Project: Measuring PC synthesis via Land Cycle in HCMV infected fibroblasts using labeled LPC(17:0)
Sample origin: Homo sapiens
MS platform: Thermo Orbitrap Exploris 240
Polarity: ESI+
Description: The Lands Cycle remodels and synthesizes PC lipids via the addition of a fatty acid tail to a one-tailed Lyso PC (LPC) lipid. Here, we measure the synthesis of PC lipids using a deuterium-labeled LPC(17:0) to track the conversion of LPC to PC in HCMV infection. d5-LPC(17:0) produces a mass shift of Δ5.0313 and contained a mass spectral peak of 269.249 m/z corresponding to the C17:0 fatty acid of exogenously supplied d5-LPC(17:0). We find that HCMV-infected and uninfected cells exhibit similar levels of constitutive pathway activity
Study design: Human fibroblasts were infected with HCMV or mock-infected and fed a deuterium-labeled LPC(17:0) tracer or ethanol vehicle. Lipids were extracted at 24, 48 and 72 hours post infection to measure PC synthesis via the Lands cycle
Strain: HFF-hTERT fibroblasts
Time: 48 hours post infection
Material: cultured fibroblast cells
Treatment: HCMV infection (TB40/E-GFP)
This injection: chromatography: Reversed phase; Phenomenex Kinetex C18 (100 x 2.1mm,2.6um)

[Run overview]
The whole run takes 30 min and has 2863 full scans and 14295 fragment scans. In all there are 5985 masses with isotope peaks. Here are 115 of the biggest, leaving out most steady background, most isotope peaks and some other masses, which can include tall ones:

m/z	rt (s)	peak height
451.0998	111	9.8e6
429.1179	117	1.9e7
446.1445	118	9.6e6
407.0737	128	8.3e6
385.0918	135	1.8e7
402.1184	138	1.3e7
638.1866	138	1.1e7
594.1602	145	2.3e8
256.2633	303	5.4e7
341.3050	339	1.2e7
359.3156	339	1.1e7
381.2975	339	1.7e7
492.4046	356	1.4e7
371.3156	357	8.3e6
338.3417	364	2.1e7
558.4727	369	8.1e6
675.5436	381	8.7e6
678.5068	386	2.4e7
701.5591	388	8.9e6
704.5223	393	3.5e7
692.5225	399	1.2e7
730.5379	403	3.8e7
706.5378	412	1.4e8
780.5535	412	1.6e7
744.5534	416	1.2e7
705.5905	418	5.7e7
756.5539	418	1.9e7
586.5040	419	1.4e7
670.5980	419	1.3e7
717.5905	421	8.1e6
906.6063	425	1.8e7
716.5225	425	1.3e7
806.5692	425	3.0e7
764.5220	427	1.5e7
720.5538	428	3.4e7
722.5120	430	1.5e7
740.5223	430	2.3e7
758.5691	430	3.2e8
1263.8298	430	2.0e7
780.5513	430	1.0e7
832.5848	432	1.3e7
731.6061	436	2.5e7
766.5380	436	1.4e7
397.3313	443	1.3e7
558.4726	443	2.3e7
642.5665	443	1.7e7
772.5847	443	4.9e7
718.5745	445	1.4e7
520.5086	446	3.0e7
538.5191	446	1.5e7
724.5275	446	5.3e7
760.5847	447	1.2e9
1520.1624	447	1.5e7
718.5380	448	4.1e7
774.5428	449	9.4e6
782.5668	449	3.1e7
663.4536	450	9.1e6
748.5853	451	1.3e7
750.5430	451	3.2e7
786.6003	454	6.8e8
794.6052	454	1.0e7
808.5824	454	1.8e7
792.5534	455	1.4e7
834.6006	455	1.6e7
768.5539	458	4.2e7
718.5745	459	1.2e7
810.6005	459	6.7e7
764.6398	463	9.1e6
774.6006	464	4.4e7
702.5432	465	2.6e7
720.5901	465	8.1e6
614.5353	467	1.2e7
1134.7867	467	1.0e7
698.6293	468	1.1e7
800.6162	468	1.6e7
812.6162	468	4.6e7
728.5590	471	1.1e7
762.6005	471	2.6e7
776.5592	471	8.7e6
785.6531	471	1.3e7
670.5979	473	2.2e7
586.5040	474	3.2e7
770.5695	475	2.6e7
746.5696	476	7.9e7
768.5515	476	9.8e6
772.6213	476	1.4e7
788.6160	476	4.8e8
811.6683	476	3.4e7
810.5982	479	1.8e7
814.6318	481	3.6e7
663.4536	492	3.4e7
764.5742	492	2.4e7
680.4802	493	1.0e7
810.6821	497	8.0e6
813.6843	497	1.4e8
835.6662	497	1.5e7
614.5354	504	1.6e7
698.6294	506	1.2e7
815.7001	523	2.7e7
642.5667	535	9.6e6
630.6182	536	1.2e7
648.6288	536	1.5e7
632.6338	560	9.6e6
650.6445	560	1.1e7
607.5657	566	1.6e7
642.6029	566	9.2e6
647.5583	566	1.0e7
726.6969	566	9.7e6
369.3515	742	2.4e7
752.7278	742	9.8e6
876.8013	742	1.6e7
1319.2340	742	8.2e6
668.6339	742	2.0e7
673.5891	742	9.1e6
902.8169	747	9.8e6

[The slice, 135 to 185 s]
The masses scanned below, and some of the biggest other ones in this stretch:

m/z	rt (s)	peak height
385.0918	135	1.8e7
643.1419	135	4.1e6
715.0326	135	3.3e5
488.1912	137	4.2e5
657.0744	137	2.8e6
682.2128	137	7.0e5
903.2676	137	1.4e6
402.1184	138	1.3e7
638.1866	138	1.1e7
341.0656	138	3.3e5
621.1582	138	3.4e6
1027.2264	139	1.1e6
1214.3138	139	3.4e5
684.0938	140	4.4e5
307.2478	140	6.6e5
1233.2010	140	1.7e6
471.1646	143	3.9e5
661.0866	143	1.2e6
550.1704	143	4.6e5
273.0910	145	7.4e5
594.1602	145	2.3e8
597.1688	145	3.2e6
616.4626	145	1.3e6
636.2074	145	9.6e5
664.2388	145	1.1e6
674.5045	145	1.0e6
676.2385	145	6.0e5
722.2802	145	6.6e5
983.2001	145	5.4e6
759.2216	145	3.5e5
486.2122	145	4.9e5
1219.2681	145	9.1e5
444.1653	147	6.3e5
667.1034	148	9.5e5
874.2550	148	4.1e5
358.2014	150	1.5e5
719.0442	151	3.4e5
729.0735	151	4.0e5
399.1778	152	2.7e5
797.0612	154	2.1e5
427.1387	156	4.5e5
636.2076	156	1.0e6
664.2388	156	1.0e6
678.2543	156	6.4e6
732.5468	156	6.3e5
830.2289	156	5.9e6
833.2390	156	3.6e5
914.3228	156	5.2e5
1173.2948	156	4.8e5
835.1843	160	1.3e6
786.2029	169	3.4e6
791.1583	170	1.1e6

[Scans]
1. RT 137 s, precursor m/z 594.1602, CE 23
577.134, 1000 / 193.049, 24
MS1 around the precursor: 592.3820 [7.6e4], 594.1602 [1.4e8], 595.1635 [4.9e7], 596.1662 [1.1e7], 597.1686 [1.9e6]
Ion formula probably C30H28NO12+.
Annotated peaks: 577.134 = C30H25O12+

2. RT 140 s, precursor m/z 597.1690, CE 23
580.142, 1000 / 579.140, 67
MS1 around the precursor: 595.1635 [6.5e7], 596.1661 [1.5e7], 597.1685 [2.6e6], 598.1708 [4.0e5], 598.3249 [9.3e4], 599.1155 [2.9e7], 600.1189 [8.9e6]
Mass differences fit NH3 to 580.142. Candidate ion formulas, none certain: C27H30N2NaO12+, score 0.59; C33H29N2O7S+, score 0.33. Top candidate: [M+Na]+ of C27H30N2O12. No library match.

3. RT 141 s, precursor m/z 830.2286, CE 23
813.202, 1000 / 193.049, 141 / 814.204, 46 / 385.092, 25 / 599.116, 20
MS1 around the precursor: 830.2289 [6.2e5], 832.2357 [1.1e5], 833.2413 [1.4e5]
Tentatively O=C1OCCOCCOC(=O)c2ccc(cc2)C(=O)OCCOC(=O)c2ccc(cc2)C(=O)OCCOC(=O)c2ccc(cc2)C(=O)OCCOC(=O)c2ccc1cc2 (C42H36O17, [M+NH4]+).
Annotated peaks: 193.049 = C10H9O4+; 813.202 = C42H37O17+
Possible structures for C42H36O17 [M+NH4]+ (probability): O=C1OCCOCCOC(=O)c2ccc(cc2)C(=O)OCCOC(=O)c2ccc(cc2)C(=O)OCCOC(=O)c2ccc(cc2)C(=O)OCCOC(=O)c2ccc1cc2, p=54%; none of these, p=46%

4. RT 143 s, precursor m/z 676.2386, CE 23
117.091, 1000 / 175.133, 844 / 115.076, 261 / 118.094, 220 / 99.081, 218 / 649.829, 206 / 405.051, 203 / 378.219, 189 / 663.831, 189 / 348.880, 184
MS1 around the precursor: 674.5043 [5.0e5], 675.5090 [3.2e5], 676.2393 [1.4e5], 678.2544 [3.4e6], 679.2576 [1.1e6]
Candidate ion formulas, none certain: C36H38NO12+, score 0.39. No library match.

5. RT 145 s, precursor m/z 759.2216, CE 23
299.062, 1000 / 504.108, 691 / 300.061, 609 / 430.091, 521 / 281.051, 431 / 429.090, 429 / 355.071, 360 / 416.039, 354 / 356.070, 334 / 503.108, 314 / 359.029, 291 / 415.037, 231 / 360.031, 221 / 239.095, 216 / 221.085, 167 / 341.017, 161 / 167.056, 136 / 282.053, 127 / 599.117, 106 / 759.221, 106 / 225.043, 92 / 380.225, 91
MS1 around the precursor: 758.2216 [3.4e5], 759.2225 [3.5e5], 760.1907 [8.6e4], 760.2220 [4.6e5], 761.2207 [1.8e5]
Formula: undetermined. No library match.

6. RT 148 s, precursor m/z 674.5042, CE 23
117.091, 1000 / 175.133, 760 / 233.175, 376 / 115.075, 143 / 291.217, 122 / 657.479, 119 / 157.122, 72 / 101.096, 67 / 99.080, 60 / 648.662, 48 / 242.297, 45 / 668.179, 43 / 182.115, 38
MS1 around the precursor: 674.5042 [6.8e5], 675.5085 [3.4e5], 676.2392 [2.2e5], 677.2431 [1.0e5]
Likely PPG (11), CC(O)COC(C)COC(C)COC(C)COC(C)COC(C)COC(C)COC(C)COC(C)COC(C)COC(C)CO (C33H68O12, [M+NH4]+). Likely class: Organooxygen compounds.
Annotated peaks: 99.080 = C6H11O+; 101.096 = C6H13O+; 115.075 = C6H11O2+; 117.091 = C6H13O2+; 157.122 = C9H17O2+; 175.133 = C9H19O3+; 233.175 = C12H25O4+; 291.217 = C15H31O5+; 657.479 = C33H69O12+
Possible structures for C33H68O12 [M+NH4]+ (probability): PPG (11), CC(O)COC(C)COC(C)COC(C)COC(C)COC(C)COC(C)COC(C)COC(C)COC(C)COC(C)CO, p=70%; none of these, p=30%

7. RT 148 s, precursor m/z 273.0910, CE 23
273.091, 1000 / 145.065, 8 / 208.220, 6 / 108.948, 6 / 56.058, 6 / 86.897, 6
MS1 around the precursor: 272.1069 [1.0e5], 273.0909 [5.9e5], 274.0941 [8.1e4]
Ion formula probably C19H13O2+. This scan alone may not settle the call.

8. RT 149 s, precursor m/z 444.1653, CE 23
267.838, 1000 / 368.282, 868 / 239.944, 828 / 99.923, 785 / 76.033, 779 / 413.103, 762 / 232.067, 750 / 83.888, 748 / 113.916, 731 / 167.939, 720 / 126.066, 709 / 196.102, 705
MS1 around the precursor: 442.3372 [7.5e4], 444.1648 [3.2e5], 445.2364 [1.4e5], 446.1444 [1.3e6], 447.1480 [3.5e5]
Ion formula probably C23H26NO8+. Another ion of the same compound would help confirm this. Some main peaks are unassigned, so the spectrum may be mixed.

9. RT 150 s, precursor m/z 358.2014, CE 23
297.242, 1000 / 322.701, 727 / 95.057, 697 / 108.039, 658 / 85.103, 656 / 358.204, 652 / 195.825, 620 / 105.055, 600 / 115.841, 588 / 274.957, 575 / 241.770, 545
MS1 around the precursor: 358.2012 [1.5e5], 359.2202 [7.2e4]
Ion formula probably C21H28NO4+. This scan alone may not settle the call.

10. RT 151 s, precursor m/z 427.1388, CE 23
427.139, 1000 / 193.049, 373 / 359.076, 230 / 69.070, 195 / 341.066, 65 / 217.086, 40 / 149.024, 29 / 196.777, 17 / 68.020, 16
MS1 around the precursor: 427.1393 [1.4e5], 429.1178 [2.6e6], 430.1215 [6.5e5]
Ion formula probably C23H23O8+.
Annotated peaks: 69.070 = C5H9+; 149.024 = C8H5O3+; 193.049 = C10H9O4+; 217.086 = C13H13O3+; 341.066 = C18H13O7+; 359.076 = C18H15O8+; 427.139 = C23H23O8+ (precursor)

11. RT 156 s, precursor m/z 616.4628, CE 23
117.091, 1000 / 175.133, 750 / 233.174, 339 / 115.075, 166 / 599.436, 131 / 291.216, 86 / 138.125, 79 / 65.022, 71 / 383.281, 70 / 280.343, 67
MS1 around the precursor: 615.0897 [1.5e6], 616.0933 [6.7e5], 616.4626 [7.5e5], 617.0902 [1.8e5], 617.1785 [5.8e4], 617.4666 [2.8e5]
PPG (10), CC(O)COC(C)COC(C)COC(C)COC(C)COC(C)COC(C)COC(C)COC(C)COC(C)CO or a close isomer (C30H62O11, [M+NH4]+).
Annotated peaks: 115.075 = C6H11O2+; 117.091 = C6H13O2+; 175.133 = C9H19O3+; 233.174 = C12H25O4+; 291.216 = C15H31O5+; 599.436 = C30H63O11+
Possible structures for C30H62O11 [M+NH4]+ (probability): PPG (10), CC(O)COC(C)COC(C)COC(C)COC(C)COC(C)COC(C)COC(C)COC(C)COC(C)CO, p=47%; CC(O)COC(C)COC(C)COC(C)COC(C)COCC(C)OCC(C)OCC(C)OCC(C)OCC(C)O, p=10%; none of these, p=43%

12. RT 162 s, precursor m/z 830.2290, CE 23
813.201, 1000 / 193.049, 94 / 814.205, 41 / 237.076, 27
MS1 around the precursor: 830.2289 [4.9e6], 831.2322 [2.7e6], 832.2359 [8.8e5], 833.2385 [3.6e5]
Tentatively O=C1OCCOCCOC(=O)c2ccc(cc2)C(=O)OCCOC(=O)c2ccc(cc2)C(=O)OCCOC(=O)c2ccc(cc2)C(=O)OCCOC(=O)c2ccc1cc2 (C42H36O17, [M+NH4]+).
Annotated peaks: 193.049 = C10H9O4+; 813.201 = C42H37O17+
Possible structures for C42H36O17 [M+NH4]+ (probability): O=C1OCCOCCOC(=O)c2ccc(cc2)C(=O)OCCOC(=O)c2ccc(cc2)C(=O)OCCOC(=O)c2ccc(cc2)C(=O)OCCOC(=O)c2ccc1cc2, p=54%; none of these, p=46%

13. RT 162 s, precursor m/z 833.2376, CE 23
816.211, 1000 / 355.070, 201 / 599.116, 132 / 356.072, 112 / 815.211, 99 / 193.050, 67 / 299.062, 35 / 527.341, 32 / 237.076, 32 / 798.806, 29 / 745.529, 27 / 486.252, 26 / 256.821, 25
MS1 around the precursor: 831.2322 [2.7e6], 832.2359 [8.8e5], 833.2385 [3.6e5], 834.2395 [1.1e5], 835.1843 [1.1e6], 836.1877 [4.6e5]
Reads as siloxane background ion. This scan alone may not settle the call.

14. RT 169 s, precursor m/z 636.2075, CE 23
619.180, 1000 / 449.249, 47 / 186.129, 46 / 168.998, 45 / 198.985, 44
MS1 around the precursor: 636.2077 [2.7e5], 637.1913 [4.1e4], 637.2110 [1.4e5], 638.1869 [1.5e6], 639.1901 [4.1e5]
Ion formula probably C33H34NO12+.
Annotated peaks: 619.180 = C33H31O12+

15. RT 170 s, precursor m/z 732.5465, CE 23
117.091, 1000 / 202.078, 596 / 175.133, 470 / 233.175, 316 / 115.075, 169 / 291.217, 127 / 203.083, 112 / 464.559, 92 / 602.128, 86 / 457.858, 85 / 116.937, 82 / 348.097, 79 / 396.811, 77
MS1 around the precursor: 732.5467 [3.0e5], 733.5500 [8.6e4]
Likely PPG (12), CC(O)COC(C)COC(C)COC(C)COC(C)COC(C)COC(C)COC(C)COC(C)COC(C)COC(C)COC(C)CO (C36H74O13, [M+NH4]+).
Annotated peaks: 115.075 = C6H11O2+; 117.091 = C6H13O2+; 175.133 = C9H19O3+; 202.078 = C16H10+•; 233.175 = C12H25O4+; 291.217 = C15H31O5+
Possible structures for C36H74O13 [M+NH4]+ (probability): PPG (12), CC(O)COC(C)COC(C)COC(C)COC(C)COC(C)COC(C)COC(C)COC(C)COC(C)COC(C)COC(C)CO, p=83%; none of these, p=17%

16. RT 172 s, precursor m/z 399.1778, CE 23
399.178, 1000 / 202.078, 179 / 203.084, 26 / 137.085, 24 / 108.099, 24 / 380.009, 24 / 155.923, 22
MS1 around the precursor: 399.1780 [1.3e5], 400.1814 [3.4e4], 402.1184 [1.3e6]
Candidate ion formulas, none certain: C16H32O9P+, score 0.16. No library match.

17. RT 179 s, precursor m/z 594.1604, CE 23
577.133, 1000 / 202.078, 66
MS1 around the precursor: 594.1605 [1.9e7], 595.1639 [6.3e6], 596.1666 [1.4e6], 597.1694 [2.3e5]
Ion formula probably C30H28NO12+.
Annotated peaks: 577.133 = C30H25O12+

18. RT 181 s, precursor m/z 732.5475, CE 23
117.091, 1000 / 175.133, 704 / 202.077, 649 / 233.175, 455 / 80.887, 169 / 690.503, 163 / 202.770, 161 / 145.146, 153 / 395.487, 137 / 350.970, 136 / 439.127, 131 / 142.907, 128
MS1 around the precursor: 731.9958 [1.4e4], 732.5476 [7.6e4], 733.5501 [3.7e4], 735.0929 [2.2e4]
Tentatively PPG (12), CC(O)COC(C)COC(C)COC(C)COC(C)COC(C)COC(C)COC(C)COC(C)COC(C)COC(C)COC(C)CO (C36H74O13, [M+NH4]+). Likely class: Organooxygen compounds. This scan alone may not settle the call.
Annotated peaks: 117.091 = C6H13O2+; 175.133 = C9H19O3+; 202.077 = C16H10+•; 233.175 = C12H25O4+
Possible structures for C36H74O13 [M+NH4]+ (probability): PPG (12), CC(O)COC(C)COC(C)COC(C)COC(C)COC(C)COC(C)COC(C)COC(C)COC(C)COC(C)COC(C)CO, p=56%; none of these, p=44%

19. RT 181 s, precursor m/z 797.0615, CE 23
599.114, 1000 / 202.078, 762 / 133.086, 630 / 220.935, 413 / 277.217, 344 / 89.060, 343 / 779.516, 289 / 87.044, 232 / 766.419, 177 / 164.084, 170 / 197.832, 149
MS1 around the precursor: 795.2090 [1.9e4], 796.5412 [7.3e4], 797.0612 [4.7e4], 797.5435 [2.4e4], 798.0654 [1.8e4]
Formula: undetermined. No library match. The spectrum may be mixed.

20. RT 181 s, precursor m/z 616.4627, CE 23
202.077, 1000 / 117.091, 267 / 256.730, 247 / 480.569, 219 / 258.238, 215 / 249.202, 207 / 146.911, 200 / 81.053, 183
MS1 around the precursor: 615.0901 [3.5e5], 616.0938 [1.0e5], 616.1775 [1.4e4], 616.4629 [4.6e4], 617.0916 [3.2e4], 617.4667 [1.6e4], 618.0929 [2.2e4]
Ion formula C30H66NO11+; adduct and structure open. This scan alone may not settle the call. The spectrum may be mixed.

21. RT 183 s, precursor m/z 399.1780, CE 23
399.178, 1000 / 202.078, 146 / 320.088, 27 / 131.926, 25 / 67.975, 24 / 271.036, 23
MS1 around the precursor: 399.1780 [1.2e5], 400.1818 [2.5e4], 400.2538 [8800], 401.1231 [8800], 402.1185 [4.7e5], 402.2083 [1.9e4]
Ion formula probably C18H32KO7+. Another ion of the same compound would help confirm this.

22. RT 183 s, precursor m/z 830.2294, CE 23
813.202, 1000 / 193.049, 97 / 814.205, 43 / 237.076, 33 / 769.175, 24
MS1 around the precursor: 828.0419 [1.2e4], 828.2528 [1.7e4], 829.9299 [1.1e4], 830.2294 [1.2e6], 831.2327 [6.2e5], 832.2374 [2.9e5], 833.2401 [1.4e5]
Tentatively O=C1OCCOCCOC(=O)c2ccc(cc2)C(=O)OCCOC(=O)c2ccc(cc2)C(=O)OCCOC(=O)c2ccc(cc2)C(=O)OCCOC(=O)c2ccc1cc2 (C42H36O17, [M+NH4]+).
Annotated peaks: 193.049 = C10H9O4+; 813.202 = C42H37O17+
Possible structures for C42H36O17 [M+NH4]+ (probability): O=C1OCCOCCOC(=O)c2ccc(cc2)C(=O)OCCOC(=O)c2ccc(cc2)C(=O)OCCOC(=O)c2ccc(cc2)C(=O)OCCOC(=O)c2ccc1cc2, p=54%; none of these, p=46%

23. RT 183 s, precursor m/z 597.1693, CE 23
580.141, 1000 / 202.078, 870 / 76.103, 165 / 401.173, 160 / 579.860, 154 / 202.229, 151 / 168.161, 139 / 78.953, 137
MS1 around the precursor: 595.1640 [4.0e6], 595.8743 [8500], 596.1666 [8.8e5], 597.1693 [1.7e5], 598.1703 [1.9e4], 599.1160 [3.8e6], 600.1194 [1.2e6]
Candidate ion formulas, none certain: C27H30N2NaO12+, score 0.53. Top candidate: [M+Na]+ of C27H30N2O12. Assuming C27H30N2NaO12+: assigned product ions: 580.141 C27H27NNaO12+, 401.173 C24H26NaO4+. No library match.

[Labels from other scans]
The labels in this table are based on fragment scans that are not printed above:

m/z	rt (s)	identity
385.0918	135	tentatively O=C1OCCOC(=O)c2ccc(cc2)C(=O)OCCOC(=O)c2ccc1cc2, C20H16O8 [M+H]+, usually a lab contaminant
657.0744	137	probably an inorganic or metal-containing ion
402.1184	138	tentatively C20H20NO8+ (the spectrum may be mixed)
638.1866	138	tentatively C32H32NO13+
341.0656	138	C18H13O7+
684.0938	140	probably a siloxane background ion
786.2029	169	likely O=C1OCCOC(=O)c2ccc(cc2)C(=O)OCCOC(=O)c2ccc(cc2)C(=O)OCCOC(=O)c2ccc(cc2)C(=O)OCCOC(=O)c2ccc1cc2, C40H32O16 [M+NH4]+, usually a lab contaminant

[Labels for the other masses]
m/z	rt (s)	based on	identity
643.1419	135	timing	probably [M+Na]+ of the molecule that gives 638.1866 (tentatively C32H28O13)
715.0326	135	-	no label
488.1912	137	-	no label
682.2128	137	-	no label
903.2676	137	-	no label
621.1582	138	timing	probably [M+H]+ of the molecule that gives 638.1866 (tentatively C32H28O13)
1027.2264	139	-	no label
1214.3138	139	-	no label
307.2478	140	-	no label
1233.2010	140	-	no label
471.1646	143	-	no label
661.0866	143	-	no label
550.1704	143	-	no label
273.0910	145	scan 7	tentatively C19H13O2+
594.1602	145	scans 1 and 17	tentatively C30H28NO12+
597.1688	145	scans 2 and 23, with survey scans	probably an isotope peak of 594.1602
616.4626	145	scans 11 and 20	PPG (10) or an isomer, C30H62O11 [M+NH4]+, usually a lab contaminant
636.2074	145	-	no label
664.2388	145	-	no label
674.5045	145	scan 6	likely PPG (11), C33H68O12 [M+NH4]+, usually a lab contaminant
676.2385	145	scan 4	no label
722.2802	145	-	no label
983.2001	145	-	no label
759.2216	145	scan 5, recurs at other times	no label (perhaps background, or a peak's tail)
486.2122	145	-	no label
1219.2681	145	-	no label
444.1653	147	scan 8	tentatively C23H26NO8+ (the spectrum may be mixed)
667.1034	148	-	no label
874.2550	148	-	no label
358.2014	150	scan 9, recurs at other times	tentatively C21H28NO4+ (perhaps background, or a peak's tail)
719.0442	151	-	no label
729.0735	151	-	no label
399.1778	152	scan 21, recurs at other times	tentatively C18H32KO7+ (perhaps background, or a peak's tail)
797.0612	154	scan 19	no label
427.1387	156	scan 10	tentatively C23H23O8+
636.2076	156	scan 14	tentatively C33H34NO12+
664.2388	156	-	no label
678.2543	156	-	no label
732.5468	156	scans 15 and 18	likely PPG (12), C36H74O13 [M+NH4]+, usually a lab contaminant
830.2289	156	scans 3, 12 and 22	tentatively O=C1OCCOCCOC(=O)c2ccc(cc2)C(=O)OCCOC(=O)c2ccc(cc2)C(=O)OCCOC(=O)c2ccc(cc2)C(=O)OCCOC(=O)c2ccc1cc2, C42H36O17 [M+NH4]+, usually a lab contaminant
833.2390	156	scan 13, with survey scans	probably an isotope peak of 830.2289
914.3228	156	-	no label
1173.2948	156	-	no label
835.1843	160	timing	probably [M+Na]+ of the molecule that gives 830.2289 (C42H36O17), usually a lab contaminant
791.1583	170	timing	probably [M+Na]+ of the molecule that gives 786.2029 (C40H32O16), usually a lab contaminant

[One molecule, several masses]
- At 138 s, 3 masses probably come from one molecule, C32H28O13: 638.1866 [M+NH4]+, 621.1582 [M+H]+ and 643.1419 [M+Na]+.
- At 156 s, 2 masses probably come from one molecule, tentatively O=C1OCCOCCOC(=O)c2ccc(cc2)C(=O)OCCOC(=O)c2ccc(cc2)C(=O)OCCOC(=O)c2ccc(cc2)C(=O)OCCOC(=O)c2ccc1cc2 (C42H36O17), usually a lab contaminant: 830.2289 [M+NH4]+ and 835.1843 [M+Na]+.
- At 169 s, 2 masses probably come from one molecule, likely O=C1OCCOC(=O)c2ccc(cc2)C(=O)OCCOC(=O)c2ccc(cc2)C(=O)OCCOC(=O)c2ccc(cc2)C(=O)OCCOC(=O)c2ccc1cc2 (C40H32O16), usually a lab contaminant: 786.2029 [M+NH4]+ and 791.1583 [M+Na]+.